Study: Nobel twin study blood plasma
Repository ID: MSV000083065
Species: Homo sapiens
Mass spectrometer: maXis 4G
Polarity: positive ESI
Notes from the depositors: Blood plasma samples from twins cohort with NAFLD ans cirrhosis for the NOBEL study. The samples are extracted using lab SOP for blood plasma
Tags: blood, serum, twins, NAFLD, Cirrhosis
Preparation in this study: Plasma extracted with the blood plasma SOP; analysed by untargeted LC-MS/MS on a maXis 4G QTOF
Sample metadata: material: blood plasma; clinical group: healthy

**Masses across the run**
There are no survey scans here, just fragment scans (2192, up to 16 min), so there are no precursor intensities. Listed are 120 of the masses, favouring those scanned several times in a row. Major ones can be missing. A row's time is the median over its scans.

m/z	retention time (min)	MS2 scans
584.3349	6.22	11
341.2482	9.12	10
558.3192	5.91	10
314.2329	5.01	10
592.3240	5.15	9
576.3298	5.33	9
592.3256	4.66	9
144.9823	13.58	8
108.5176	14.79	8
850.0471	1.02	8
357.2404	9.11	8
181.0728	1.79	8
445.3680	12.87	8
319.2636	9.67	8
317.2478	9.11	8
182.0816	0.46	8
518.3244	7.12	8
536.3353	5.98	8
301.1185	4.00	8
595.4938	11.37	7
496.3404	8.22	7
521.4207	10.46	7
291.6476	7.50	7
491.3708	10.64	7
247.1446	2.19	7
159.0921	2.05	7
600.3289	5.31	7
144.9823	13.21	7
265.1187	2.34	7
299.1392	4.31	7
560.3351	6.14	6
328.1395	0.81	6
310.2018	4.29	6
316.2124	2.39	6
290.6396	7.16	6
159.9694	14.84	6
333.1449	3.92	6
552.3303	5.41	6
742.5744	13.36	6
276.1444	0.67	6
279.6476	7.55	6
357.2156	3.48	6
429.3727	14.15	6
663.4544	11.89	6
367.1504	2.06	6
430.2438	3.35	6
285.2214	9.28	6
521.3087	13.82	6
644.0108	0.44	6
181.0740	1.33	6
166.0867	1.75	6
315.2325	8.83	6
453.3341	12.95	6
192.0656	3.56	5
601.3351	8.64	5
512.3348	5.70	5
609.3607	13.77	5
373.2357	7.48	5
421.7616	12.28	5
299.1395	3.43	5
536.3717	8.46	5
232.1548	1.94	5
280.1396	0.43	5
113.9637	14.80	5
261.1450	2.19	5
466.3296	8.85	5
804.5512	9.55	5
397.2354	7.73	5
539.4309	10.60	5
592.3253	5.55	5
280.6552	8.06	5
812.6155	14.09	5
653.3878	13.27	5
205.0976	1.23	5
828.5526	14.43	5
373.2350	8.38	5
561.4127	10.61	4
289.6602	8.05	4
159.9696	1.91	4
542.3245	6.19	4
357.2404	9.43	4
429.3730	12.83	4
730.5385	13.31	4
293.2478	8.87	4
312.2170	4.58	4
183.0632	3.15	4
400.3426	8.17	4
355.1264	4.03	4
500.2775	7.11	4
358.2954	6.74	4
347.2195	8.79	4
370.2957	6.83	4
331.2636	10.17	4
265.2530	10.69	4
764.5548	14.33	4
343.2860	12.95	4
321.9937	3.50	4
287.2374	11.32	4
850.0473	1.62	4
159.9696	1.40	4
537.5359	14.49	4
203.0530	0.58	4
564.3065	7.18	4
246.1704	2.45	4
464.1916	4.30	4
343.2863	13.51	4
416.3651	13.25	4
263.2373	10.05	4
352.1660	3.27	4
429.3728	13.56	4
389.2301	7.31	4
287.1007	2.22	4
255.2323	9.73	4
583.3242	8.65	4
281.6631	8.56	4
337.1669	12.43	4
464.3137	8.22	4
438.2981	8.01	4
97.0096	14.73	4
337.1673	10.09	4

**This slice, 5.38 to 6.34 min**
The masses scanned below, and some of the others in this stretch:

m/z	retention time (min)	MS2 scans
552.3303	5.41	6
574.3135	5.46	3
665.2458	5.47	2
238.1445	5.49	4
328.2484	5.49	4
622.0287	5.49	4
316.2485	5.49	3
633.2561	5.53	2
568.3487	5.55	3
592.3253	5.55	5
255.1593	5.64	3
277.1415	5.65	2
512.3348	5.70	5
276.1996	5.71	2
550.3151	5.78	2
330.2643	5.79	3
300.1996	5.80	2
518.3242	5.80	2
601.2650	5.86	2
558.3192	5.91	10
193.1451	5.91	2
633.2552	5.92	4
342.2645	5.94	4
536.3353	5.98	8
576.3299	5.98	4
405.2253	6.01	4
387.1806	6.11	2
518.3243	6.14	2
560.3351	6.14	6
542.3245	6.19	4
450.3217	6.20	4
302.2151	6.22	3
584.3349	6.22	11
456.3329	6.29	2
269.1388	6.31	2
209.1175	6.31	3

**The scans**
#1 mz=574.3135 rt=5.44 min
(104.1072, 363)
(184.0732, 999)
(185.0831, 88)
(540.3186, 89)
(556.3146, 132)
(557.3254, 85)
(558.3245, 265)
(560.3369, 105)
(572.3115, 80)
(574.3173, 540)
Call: Formula candidates: C28H49NO9P+, score 0.12. Fragments with one fitting formula: 104.1072 C5H14NO+. Possible markers: 104.1072 (choline).

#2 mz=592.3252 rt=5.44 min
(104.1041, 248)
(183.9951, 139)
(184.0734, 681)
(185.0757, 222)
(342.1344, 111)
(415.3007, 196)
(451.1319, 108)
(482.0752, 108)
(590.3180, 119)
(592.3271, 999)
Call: Ion formula probably C28H51NO10P+.

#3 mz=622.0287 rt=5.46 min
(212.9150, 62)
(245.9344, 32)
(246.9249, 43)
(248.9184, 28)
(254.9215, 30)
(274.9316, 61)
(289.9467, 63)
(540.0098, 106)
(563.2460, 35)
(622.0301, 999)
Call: Unknown.

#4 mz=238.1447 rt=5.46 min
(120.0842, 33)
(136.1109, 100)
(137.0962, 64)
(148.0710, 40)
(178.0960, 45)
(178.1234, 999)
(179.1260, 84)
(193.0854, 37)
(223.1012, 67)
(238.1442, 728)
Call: C13H20NO3+; most likely C13H19NO3 as [M+H]+. No structure assigned. This scan alone may not settle the call. (p = 0.83).
Annotated peaks: 137.0962 = C9H13O+ (C4H7NO2 lost); 178.1234 = C11H16NO+ (C2H4O2 lost); 238.1442 = C13H20NO3+ precursor

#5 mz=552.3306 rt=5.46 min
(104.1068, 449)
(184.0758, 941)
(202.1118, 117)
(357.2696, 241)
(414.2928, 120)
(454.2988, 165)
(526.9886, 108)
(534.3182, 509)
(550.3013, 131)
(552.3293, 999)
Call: Ion formula probably C26H51NO9P+. (p = 0.55).
Annotated peaks: 104.1068 = C5H14NO+; 184.0758 = C12H10NO+; 534.3182 = C26H49NO8P+ (H2O lost); 552.3293 = C26H51NO9P+ precursor

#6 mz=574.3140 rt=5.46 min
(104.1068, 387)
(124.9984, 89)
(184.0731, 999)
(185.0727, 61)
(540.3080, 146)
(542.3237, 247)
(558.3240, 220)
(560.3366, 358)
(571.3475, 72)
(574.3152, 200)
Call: Ion formula C28H49NO9P+; adduct and structure open. This scan alone may not settle the call. (p = 0.93).
Possible structures for C28H50NO10P [M+H-H2O]+ (probability): 2-(prostaglandin E2)-glycero-3-phosphocholine, CCCCCC(O)C=CC1C(O)CC(=O)C1CC=CCCCC(=O)OC(CO)COP(=O)([O-])OCC[N+](C)(C)C, p=0.18; 2-(prostaglandin H2)-glycero-3-phosphocholine, CCCCCC(O)C=CC1C2CC(OO2)C1CC=CCCCC(=O)OC(CO)COP(=O)([O-])OCC[N+](C)(C)C, p=0.17; something else, p=0.65
Annotated peaks: 104.1068 = C5H14NO+; 184.0731 = C5H15NO4P+; 574.3152 = C28H49NO9P+ precursor

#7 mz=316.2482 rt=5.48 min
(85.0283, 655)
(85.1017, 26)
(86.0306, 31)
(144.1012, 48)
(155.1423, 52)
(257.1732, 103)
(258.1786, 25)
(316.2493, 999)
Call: [M+H]+ of CAR 10:0, C17H33NO4 (rule-based lipid annotation).
Annotated peaks: 85.0283 = C4H5O2+; 85.1017 = C6H13+; 144.1012 = C7H14NO2+ (C10H20O2 lost); 155.1423 = C10H19O+ (C7H15NO3 lost); 316.2493 = C17H34NO4+ precursor

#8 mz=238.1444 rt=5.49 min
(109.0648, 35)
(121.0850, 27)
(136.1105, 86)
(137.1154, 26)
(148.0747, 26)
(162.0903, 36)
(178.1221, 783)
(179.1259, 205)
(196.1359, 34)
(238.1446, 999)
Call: C13H20NO3+; most likely C13H19NO3 as [M+H]+. No structure assigned. This scan alone may not settle the call. (p = 0.79).
Annotated peaks: 109.0648 = C7H9O+ (C6H11NO2 lost); 178.1221 = C11H16NO+ (C2H4O2 lost); 238.1446 = C13H20NO3+ precursor

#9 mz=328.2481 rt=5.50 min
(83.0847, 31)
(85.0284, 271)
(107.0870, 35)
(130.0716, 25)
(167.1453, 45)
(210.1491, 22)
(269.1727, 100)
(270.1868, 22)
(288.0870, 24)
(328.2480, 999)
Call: Ion formula probably C18H34NO4+. (p = 0.83). Class: Fatty Acyls.
Annotated peaks: 83.0847 = C6H11+; 85.0284 = C4H5O2+; 210.1491 = C12H20NO2+ (C6H14O2 lost); 328.2480 = C18H34NO4+ precursor

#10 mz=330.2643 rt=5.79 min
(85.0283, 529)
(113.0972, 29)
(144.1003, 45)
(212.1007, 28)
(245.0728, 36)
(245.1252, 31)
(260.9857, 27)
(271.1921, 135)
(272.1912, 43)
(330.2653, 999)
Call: Ion formula C18H36NO4+; adduct and structure open. (p = 0.97). Class: Fatty Acyls.
Annotated peaks: 85.0283 = C4H5O2+; 113.0972 = C7H13O+; 330.2653 = C18H36NO4+ precursor

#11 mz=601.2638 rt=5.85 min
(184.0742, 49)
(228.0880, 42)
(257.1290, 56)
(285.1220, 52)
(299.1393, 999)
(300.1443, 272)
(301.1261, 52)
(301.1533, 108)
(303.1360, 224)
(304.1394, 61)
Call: Ion formula C33H37N4O7+; adduct and structure open. (p = 0.95). Class: Tetrapyrroles and derivatives.
Annotated peaks: 257.1290 = C15H17N2O2+; 299.1393 = C17H19N2O3+; 301.1533 = C14H23NO6+•; 303.1360 = C19H17N3O+•

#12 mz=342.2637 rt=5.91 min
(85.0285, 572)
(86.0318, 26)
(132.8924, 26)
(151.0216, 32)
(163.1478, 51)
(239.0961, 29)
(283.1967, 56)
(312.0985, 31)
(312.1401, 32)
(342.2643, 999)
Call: Ion formula C19H36NO4+; adduct and structure open. (p = 0.99). Class: Fatty Acyls.
Annotated peaks: 85.0285 = C4H5O2+; 163.1478 = C12H19+ (C7H17NO4 lost); 342.2643 = C19H36NO4+ precursor

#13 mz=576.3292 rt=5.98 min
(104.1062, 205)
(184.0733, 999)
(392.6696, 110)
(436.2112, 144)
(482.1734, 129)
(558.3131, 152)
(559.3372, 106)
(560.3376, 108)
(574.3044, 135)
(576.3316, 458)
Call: Ion formula C28H51NO9P+; adduct and structure open. (p = 0.95).
Annotated peaks: 104.1062 = C5H14NO+; 184.0733 = C5H15NO4P+; 436.2112 = C19H35NO8P+ (C9H16O lost); 576.3316 = C28H51NO9P+ precursor

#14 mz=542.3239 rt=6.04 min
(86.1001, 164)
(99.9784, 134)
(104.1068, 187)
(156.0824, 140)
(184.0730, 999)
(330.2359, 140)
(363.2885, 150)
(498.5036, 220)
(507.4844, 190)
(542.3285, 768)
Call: Level 3: LPC 20:5 | C28H48NO7P | [M+H]+.
Annotated peaks: 99.9784 = C3O4+•; 104.1068 = C5H14NO+; 184.0730 = C5H15NO4P+; 363.2885 = C23H39O3+ (C5H10NO4P lost); 542.3285 = C28H49NO7P+ precursor

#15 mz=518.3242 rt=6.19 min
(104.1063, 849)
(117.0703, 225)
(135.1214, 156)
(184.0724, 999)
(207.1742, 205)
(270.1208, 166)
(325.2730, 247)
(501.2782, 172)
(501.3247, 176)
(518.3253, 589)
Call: lysophosphatidylcholine; LPC 18:3; C26H48NO7P; [M+H]+.
Annotated peaks: 104.1063 = C5H14NO+; 117.0703 = C9H9+; 207.1742 = C14H23O+; 325.2730 = C20H37O3+ (C6H12NO4P lost); 518.3253 = C26H49NO7P+ precursor

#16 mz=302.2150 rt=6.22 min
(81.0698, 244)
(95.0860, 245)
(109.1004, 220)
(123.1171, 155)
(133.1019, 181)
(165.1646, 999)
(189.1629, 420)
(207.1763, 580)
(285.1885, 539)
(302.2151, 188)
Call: Ion formula C16H32NO2S+; adduct and structure open. (p = 0.97). Class: Fatty Acyls.
Annotated peaks: 81.0698 = C6H9+; 95.0860 = C7H11+; 109.1004 = C8H13+ (C8H19NO2S lost); 123.1171 = C9H15+ (C7H17NO2S lost); 133.1019 = C10H13+; 165.1646 = C12H21+ (C4H11NO2S lost); 285.1885 = C16H29O2S+ (NH3 lost); 302.2151 = C16H32NO2S+ precursor

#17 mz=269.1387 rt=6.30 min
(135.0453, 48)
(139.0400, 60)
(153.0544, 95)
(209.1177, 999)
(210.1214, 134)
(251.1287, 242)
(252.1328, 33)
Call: Ion formula C14H21O5+; adduct and structure open. (p = 0.99).
Annotated peaks: 139.0400 = C7H7O3+ (C7H14O2 lost); 153.0544 = C8H9O3+ (C6H12O2 lost); 209.1177 = C12H17O3+ (C2H4O2 lost); 251.1287 = C14H19O4+ (H2O lost)

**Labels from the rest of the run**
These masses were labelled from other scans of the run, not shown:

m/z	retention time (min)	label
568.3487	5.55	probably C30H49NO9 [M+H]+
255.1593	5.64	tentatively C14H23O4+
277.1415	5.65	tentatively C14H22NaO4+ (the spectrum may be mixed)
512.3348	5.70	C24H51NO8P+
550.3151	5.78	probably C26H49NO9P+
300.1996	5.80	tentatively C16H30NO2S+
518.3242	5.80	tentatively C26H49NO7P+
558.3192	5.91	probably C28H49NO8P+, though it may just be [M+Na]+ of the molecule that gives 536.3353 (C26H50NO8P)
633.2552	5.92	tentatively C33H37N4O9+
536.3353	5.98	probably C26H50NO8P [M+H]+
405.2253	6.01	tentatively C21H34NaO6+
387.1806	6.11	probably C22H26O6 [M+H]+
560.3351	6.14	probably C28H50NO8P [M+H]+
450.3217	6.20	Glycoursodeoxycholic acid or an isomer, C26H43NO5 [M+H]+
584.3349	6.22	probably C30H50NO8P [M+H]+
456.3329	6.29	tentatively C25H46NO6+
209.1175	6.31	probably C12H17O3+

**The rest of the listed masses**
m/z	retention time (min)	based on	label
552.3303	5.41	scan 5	tentatively C26H51NO9P+
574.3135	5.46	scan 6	probably C28H49NO9P+
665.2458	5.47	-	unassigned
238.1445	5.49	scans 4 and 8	probably C13H19NO3 [M+H]+
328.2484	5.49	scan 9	tentatively C18H34NO4+
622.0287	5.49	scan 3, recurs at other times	unassigned (perhaps background, or a peak's tail)
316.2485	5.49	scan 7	CAR 10:0, C17H33NO4 [M+H]+
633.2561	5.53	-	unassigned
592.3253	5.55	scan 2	tentatively C28H51NO10P+
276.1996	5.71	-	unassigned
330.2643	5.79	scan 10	C18H36NO4+
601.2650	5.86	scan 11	C33H37N4O7+
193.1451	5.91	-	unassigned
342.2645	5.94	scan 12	C19H36NO4+
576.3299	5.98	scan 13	C28H51NO9P+
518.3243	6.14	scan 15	LPC 18:3, C26H48NO7P [M+H]+
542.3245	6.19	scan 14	LPC 20:5, C28H48NO7P [M+H]+
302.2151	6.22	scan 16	C16H32NO2S+
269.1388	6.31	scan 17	C14H21O5+